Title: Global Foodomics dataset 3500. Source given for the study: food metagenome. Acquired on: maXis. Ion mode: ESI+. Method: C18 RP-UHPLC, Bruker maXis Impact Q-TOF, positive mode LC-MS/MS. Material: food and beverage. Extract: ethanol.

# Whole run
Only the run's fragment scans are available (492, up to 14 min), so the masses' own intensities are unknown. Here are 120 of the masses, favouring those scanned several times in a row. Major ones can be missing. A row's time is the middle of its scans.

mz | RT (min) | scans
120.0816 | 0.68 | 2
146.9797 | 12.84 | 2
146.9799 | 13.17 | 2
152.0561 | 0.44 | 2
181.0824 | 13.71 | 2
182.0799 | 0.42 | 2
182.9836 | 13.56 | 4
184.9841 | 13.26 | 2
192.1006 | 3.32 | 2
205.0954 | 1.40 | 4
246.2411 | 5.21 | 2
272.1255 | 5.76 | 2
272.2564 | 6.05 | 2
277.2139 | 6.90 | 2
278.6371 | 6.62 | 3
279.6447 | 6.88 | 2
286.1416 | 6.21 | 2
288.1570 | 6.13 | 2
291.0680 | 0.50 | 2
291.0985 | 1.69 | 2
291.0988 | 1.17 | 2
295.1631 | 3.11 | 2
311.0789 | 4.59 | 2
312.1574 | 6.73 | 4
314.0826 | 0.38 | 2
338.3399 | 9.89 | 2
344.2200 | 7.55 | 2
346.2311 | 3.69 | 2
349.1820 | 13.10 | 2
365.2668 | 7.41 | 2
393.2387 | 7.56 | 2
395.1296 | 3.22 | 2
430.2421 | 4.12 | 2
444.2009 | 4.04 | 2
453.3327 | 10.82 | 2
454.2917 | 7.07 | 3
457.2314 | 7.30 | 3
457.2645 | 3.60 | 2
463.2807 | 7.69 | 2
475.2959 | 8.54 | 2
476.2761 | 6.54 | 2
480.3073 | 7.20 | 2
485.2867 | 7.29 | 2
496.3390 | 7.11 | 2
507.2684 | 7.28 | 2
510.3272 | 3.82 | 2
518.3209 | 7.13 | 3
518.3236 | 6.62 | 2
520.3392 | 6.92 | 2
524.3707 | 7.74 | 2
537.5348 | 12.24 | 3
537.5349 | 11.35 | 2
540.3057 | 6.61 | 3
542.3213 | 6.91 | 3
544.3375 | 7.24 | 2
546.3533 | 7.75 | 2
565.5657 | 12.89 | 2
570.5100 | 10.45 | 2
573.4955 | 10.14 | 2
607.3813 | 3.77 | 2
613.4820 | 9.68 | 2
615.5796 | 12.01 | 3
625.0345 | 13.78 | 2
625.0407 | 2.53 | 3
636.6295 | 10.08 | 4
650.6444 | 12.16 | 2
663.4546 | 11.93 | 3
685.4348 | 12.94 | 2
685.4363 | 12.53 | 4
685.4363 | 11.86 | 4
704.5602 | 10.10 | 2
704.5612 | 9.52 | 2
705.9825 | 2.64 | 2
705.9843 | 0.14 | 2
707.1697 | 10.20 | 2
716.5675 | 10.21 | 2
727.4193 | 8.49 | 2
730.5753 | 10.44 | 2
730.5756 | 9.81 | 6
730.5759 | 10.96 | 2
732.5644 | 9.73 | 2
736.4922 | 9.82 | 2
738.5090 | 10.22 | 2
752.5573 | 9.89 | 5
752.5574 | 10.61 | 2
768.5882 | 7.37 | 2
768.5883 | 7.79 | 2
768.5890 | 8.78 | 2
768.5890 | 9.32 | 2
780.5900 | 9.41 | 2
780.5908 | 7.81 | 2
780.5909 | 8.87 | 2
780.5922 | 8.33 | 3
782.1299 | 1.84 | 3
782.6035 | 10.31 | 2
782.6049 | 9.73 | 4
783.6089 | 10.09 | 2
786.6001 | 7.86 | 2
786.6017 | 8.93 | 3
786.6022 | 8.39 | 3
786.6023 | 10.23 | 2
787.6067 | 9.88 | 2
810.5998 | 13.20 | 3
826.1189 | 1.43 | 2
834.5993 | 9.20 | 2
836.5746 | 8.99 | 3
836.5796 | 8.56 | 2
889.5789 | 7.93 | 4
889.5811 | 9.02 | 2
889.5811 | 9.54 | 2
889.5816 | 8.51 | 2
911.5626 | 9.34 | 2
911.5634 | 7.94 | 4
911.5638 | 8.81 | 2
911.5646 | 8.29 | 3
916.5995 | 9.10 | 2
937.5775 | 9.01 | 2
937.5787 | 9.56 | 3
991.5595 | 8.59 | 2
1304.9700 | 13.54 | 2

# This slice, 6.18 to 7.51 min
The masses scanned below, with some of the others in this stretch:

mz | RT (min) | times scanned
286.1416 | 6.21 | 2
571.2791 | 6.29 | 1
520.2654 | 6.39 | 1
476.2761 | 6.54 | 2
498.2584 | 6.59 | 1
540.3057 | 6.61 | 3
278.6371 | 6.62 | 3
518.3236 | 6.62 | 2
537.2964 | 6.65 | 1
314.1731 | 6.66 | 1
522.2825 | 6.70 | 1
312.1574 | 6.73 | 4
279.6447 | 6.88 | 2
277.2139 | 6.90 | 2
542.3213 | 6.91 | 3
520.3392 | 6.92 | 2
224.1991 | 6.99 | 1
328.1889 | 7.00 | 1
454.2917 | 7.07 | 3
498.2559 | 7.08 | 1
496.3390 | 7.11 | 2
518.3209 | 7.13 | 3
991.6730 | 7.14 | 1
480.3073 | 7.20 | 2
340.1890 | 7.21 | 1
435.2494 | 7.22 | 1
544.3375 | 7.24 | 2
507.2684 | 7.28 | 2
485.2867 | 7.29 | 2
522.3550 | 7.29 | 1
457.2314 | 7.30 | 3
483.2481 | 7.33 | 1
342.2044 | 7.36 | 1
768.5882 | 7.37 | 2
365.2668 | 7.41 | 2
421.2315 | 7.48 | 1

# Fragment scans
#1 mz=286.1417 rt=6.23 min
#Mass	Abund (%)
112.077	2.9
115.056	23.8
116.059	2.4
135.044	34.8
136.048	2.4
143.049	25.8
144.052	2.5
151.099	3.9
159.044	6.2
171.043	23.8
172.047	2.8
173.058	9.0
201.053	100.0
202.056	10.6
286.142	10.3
C17H19NO3, seen as [M+H]+. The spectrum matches Piperine, C1CCCCN1C(=O)C=CC=Cc1ccc2c(c1)OCO2 (MSI level 2).

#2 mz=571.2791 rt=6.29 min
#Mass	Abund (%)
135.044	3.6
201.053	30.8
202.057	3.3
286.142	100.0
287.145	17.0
Comes out with scan 1, and the two masses fit one molecule, C17H19NO3, as [M+H]+ there and [2M+H]+ here. That would make the ion C34H39N2O6+.

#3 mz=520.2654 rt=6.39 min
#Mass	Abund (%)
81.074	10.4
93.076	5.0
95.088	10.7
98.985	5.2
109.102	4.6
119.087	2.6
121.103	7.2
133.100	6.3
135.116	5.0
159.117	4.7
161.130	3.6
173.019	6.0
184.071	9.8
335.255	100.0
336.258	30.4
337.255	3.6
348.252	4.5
Ion formula C24H43NO9P+; adduct and structure open. (p = 0.98) Likely class: Glycerophospholipids.

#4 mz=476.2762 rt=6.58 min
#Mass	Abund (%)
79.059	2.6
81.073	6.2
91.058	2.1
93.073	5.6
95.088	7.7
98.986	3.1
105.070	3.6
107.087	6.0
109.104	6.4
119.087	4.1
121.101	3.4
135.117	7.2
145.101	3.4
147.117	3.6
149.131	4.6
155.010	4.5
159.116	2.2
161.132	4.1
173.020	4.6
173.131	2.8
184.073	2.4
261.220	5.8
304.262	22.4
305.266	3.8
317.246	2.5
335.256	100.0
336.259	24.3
Lipid: LPE 18:3 (C23H42NO7P, [M+H]+).

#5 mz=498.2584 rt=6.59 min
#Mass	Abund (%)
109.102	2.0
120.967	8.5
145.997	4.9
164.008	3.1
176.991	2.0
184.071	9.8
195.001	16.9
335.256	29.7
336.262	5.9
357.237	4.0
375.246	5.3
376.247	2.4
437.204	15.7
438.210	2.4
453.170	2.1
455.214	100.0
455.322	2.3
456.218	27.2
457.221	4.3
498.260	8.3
Appears at about the same time as scan 4, and together they fit one molecule, C23H42NO7P, as [M+H]+ there and [M+Na]+ here. A weak lead: LPE 18:3, C23H42NO7P, [M+Na]+. (p = 0.63)

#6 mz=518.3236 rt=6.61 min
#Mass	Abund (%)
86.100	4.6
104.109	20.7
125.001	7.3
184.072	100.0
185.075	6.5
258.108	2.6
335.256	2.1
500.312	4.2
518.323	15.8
Likely formula C26H48NO7P ([M+H]+, ion C26H49NO7P+). (p = 0.89)

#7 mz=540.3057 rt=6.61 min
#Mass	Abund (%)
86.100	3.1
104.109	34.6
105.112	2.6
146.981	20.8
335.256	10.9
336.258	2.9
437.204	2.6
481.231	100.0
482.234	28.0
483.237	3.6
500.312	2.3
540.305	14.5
Appears at about the same time as scan 6, and together they fit one molecule, C26H48NO7P, as [M+H]+ there and [M+Na]+ here. The ion is then C26H48NNaO7P+.

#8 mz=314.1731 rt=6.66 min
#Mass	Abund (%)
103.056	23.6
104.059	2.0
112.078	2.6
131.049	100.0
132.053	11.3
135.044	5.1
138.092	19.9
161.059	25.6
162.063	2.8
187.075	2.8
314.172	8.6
Ion formula C19H24NO3+; adduct and structure open. (p = 1.00)

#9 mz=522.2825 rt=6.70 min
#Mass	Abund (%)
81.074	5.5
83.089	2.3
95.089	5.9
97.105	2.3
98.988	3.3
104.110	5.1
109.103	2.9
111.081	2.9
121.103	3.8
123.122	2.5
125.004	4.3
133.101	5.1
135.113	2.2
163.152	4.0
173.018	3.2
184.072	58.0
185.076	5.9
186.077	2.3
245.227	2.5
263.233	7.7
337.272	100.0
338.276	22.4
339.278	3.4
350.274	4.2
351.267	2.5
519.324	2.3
A weak lead: LPS 18:2, C24H44NO9P, [M+H]+. (p = 0.56)

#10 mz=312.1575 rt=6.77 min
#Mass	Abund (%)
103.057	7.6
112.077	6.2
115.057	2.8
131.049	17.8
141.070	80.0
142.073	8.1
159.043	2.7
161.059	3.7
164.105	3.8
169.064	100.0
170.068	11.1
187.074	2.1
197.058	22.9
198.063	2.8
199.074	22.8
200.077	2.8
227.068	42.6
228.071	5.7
Ion formula C19H22NO3+; adduct and structure open. (p = 1.00)

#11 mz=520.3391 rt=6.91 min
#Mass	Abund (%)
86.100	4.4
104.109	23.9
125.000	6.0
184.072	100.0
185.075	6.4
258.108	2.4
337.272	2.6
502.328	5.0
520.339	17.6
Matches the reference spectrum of LPC 18:2: C26H50NO7P, ion [M+H]+. Double-bond position and branching are not determined.

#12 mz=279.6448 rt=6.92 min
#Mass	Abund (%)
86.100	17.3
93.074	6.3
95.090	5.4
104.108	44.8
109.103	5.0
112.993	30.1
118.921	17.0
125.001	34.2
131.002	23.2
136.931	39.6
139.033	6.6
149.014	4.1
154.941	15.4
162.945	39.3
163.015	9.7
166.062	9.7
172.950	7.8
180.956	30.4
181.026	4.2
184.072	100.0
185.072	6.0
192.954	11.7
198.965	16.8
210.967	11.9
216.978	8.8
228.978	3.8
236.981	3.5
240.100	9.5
Likely inorganic or metal-containing ion. A better scan would help confirm this. (p = 0.69)

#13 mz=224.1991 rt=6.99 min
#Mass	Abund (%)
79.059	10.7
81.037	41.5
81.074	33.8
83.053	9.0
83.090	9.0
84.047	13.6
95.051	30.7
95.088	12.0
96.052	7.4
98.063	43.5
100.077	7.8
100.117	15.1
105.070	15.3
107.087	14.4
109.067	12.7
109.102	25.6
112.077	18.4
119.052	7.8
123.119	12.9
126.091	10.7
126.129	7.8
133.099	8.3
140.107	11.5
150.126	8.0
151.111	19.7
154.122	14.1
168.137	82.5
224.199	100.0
Best ion formula, uncertain: C14H26NO+. A better scan would help confirm this.

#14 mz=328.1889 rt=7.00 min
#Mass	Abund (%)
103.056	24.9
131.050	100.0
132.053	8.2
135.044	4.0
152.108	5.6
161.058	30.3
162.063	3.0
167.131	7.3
Ion formula C20H26NO3+; adduct and structure open. (p = 1.00) Likely class: Benzodioxoles.

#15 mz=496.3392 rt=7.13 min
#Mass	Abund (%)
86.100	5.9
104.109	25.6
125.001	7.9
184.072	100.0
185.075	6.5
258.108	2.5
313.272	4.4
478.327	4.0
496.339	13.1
LPC 16:0, C24H50NO7P, [M+H]+ (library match).

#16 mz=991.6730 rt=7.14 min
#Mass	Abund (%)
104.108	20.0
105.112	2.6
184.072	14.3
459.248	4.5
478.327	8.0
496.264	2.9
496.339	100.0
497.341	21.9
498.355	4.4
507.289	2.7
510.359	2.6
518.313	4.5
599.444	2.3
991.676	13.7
Elutes with scan 15, and together they fit one molecule, C24H50NO7P, as [M+H]+ there and [2M+H]+ here. So this ion is probably C48H101N2O14P2+.

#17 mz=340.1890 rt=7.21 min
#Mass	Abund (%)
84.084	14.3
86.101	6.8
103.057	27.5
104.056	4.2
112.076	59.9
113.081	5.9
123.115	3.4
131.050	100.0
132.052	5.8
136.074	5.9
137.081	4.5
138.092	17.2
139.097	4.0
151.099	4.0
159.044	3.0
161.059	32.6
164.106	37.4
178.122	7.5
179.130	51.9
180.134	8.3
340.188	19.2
Ion formula C21H26NO3+; adduct and structure open. (p = 0.99)

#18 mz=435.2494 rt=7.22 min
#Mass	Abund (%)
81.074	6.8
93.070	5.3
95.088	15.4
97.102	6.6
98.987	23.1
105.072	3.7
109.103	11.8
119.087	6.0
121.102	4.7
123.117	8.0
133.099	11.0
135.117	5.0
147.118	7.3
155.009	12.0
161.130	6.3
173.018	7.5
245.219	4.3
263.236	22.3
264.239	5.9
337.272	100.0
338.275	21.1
A weak lead: LPA 18:2, C21H39O7P, [M+H]+. (p = 0.57)

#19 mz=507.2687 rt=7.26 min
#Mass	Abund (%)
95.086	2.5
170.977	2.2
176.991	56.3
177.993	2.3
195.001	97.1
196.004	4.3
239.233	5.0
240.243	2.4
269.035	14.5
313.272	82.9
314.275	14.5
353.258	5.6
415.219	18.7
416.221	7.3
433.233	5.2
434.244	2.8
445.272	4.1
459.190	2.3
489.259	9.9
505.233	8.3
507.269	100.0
Ion formula C22H45NaO9P+; adduct and structure open.

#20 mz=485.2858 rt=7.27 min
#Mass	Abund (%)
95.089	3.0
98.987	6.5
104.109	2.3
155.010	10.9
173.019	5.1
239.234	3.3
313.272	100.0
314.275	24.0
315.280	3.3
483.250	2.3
LPG 16:0, C22H45O9P, [M+H]+ (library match).

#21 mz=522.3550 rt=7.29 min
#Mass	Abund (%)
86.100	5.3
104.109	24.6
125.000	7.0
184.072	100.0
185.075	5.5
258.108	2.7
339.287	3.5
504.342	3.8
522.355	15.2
LPC 18:1, C26H52NO7P, [M+H]+ (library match).

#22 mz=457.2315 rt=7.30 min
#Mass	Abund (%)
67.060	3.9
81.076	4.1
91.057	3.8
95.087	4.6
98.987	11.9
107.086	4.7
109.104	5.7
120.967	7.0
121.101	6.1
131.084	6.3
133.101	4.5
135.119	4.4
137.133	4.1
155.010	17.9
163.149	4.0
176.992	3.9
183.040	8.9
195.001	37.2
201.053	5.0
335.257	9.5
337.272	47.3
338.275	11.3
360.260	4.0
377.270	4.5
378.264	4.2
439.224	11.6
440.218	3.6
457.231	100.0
Elutes with scan 18, and together they fit one molecule, C21H39O7P, as [M+H]+ there and [M+Na]+ here. Probably LPA 18:2, C21H39O7P, as [M+Na]+. (p = 0.83)

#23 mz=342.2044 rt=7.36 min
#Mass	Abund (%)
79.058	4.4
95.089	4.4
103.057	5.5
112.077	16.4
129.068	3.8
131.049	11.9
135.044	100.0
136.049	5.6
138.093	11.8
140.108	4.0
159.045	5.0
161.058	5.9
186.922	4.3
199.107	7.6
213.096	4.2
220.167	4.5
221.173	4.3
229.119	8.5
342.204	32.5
C21H27NO3, [M+H]+: Pipernonaline or an isomer (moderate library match). O=C(C=CCCCCC=Cc1ccc2c(c1)OCO2)N1CCCCC1

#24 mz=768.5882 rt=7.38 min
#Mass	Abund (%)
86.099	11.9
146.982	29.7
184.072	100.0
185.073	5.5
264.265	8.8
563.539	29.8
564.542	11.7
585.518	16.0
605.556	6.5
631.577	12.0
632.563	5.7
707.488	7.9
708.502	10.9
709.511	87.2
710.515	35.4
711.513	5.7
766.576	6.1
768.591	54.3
C42H84NNaO7P+ fits the precursor's mass; [M+Na]+ of C42H84NO7P. Structure not assigned.

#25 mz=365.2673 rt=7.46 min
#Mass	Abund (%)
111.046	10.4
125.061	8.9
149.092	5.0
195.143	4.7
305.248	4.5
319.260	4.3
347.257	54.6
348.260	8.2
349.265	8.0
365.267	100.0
Ion formula C22H37O4+; adduct and structure open. This ion alone may not settle the call. (p = 0.91)

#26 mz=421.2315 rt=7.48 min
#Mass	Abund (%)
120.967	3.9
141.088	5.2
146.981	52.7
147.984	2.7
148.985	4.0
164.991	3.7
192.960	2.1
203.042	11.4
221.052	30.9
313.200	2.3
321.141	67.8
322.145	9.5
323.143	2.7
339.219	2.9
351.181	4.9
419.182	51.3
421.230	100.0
Likely formula C18H39O7P ([M+Na]+, ion C18H39NaO7P+). (p = 0.96).
Ranked candidates for C18H39O7P [M+Na]+:
- Tri(butoxyethyl)phosphate, CCCCOCCOP(=O)(OCCOCCCC)OCCOCCCC: 0.17
- something else: 0.83

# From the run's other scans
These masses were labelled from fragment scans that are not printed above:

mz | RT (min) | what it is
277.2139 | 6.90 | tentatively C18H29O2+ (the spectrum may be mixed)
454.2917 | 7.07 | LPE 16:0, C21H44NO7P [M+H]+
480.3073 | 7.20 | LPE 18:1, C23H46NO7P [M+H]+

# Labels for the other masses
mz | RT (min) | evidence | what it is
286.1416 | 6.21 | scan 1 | putatively Piperine, C17H19NO3 [M+H]+
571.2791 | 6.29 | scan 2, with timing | probably [2M+H]+ of the molecule that gives 286.1416 (putatively Piperine)
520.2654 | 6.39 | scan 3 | C24H43NO9P+
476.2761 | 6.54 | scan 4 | LPE 18:3, C23H42NO7P [M+H]+
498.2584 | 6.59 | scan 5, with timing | probably [M+Na]+ of the molecule that gives 476.2761 (LPE 18:3)
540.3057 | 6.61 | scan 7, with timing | probably [M+Na]+ of the molecule that gives 518.3236 (C26H48NO7P)
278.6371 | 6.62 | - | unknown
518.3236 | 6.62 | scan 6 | probably C26H48NO7P [M+H]+
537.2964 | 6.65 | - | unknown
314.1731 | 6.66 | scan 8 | C19H24NO3+
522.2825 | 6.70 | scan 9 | tentatively LPS 18:2, C24H44NO9P [M+H]+
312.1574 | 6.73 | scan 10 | C19H22NO3+
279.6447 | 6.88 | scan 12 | probably an inorganic or metal-containing ion
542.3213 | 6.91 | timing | probably [M+Na]+ of the molecule that gives 520.3392 (putatively LPC 18:2)
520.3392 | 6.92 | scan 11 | putatively LPC 18:2, C26H50NO7P [M+H]+
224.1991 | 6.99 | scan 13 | tentatively C14H26NO+
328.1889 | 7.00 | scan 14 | C20H26NO3+
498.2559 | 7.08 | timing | probably [M+2Na-H]+ of the molecule that gives 454.2917 (LPE 16:0)
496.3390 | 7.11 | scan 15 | putatively LPC 16:0, C24H50NO7P [M+H]+
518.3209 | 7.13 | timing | probably [M+Na]+ of the molecule that gives 496.3390 (putatively LPC 16:0)
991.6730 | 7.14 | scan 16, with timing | probably [2M+H]+ of the molecule that gives 496.3390 (putatively LPC 16:0)
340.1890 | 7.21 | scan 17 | C21H26NO3+
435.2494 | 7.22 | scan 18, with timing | probably [M+H]+ of the molecule that gives 457.2314 (likely LPA 18:2)
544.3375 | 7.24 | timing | probably [M+Na]+ of the molecule that gives 522.3550 (putatively LPC 18:1)
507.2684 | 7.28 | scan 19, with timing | probably [M+Na]+ of the molecule that gives 485.2867 (putatively LPG 16:0)
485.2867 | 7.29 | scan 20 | putatively LPG 16:0, C22H45O9P [M+H]+
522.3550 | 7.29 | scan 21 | putatively LPC 18:1, C26H52NO7P [M+H]+
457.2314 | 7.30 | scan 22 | likely LPA 18:2, C21H39O7P [M+Na]+
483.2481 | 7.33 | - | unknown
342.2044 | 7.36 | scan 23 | tentatively Pipernonaline or an isomer, C21H27NO3 [M+H]+
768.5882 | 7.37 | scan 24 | probably C42H84NO7P [M+Na]+
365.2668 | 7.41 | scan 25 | probably C22H37O4+
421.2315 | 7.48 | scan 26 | probably C18H39O7P [M+Na]+

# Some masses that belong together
- At 6.21 min, 2 masses probably come from one molecule, putatively Piperine (C17H19NO3): 286.1416 [M+H]+ and 571.2791 [2M+H]+.
- At 6.54 min, 2 masses probably come from one molecule, LPE 18:3 (C23H42NO7P): 476.2761 [M+H]+ and 498.2584 [M+Na]+.
- At 6.62 min, 2 masses probably come from one molecule, C26H48NO7P: 518.3236 [M+H]+ and 540.3057 [M+Na]+.
- At 6.92 min, 2 masses probably come from one molecule, putatively LPC 18:2 (C26H50NO7P): 520.3392 [M+H]+ and 542.3213 [M+Na]+.
- At 7.07 min, 2 masses probably come from one molecule, LPE 16:0 (C21H44NO7P): 454.2917 [M+H]+ and 498.2559 [M+2Na-H]+.
- At 7.11 min, 3 masses probably come from one molecule, putatively LPC 16:0 (C24H50NO7P): 496.3390 [M+H]+, 518.3209 [M+Na]+ and 991.6730 [2M+H]+.
- At 7.29 min, 2 masses probably come from one molecule, putatively LPG 16:0 (C22H45O9P): 485.2867 [M+H]+ and 507.2684 [M+Na]+.
- At 7.29 min, 2 masses probably come from one molecule, putatively LPC 18:1 (C26H52NO7P): 522.3550 [M+H]+ and 544.3375 [M+Na]+.
- At 7.30 min, 2 masses probably come from one molecule, likely LPA 18:2 (C21H39O7P): 457.2314 [M+Na]+ and 435.2494 [M+H]+.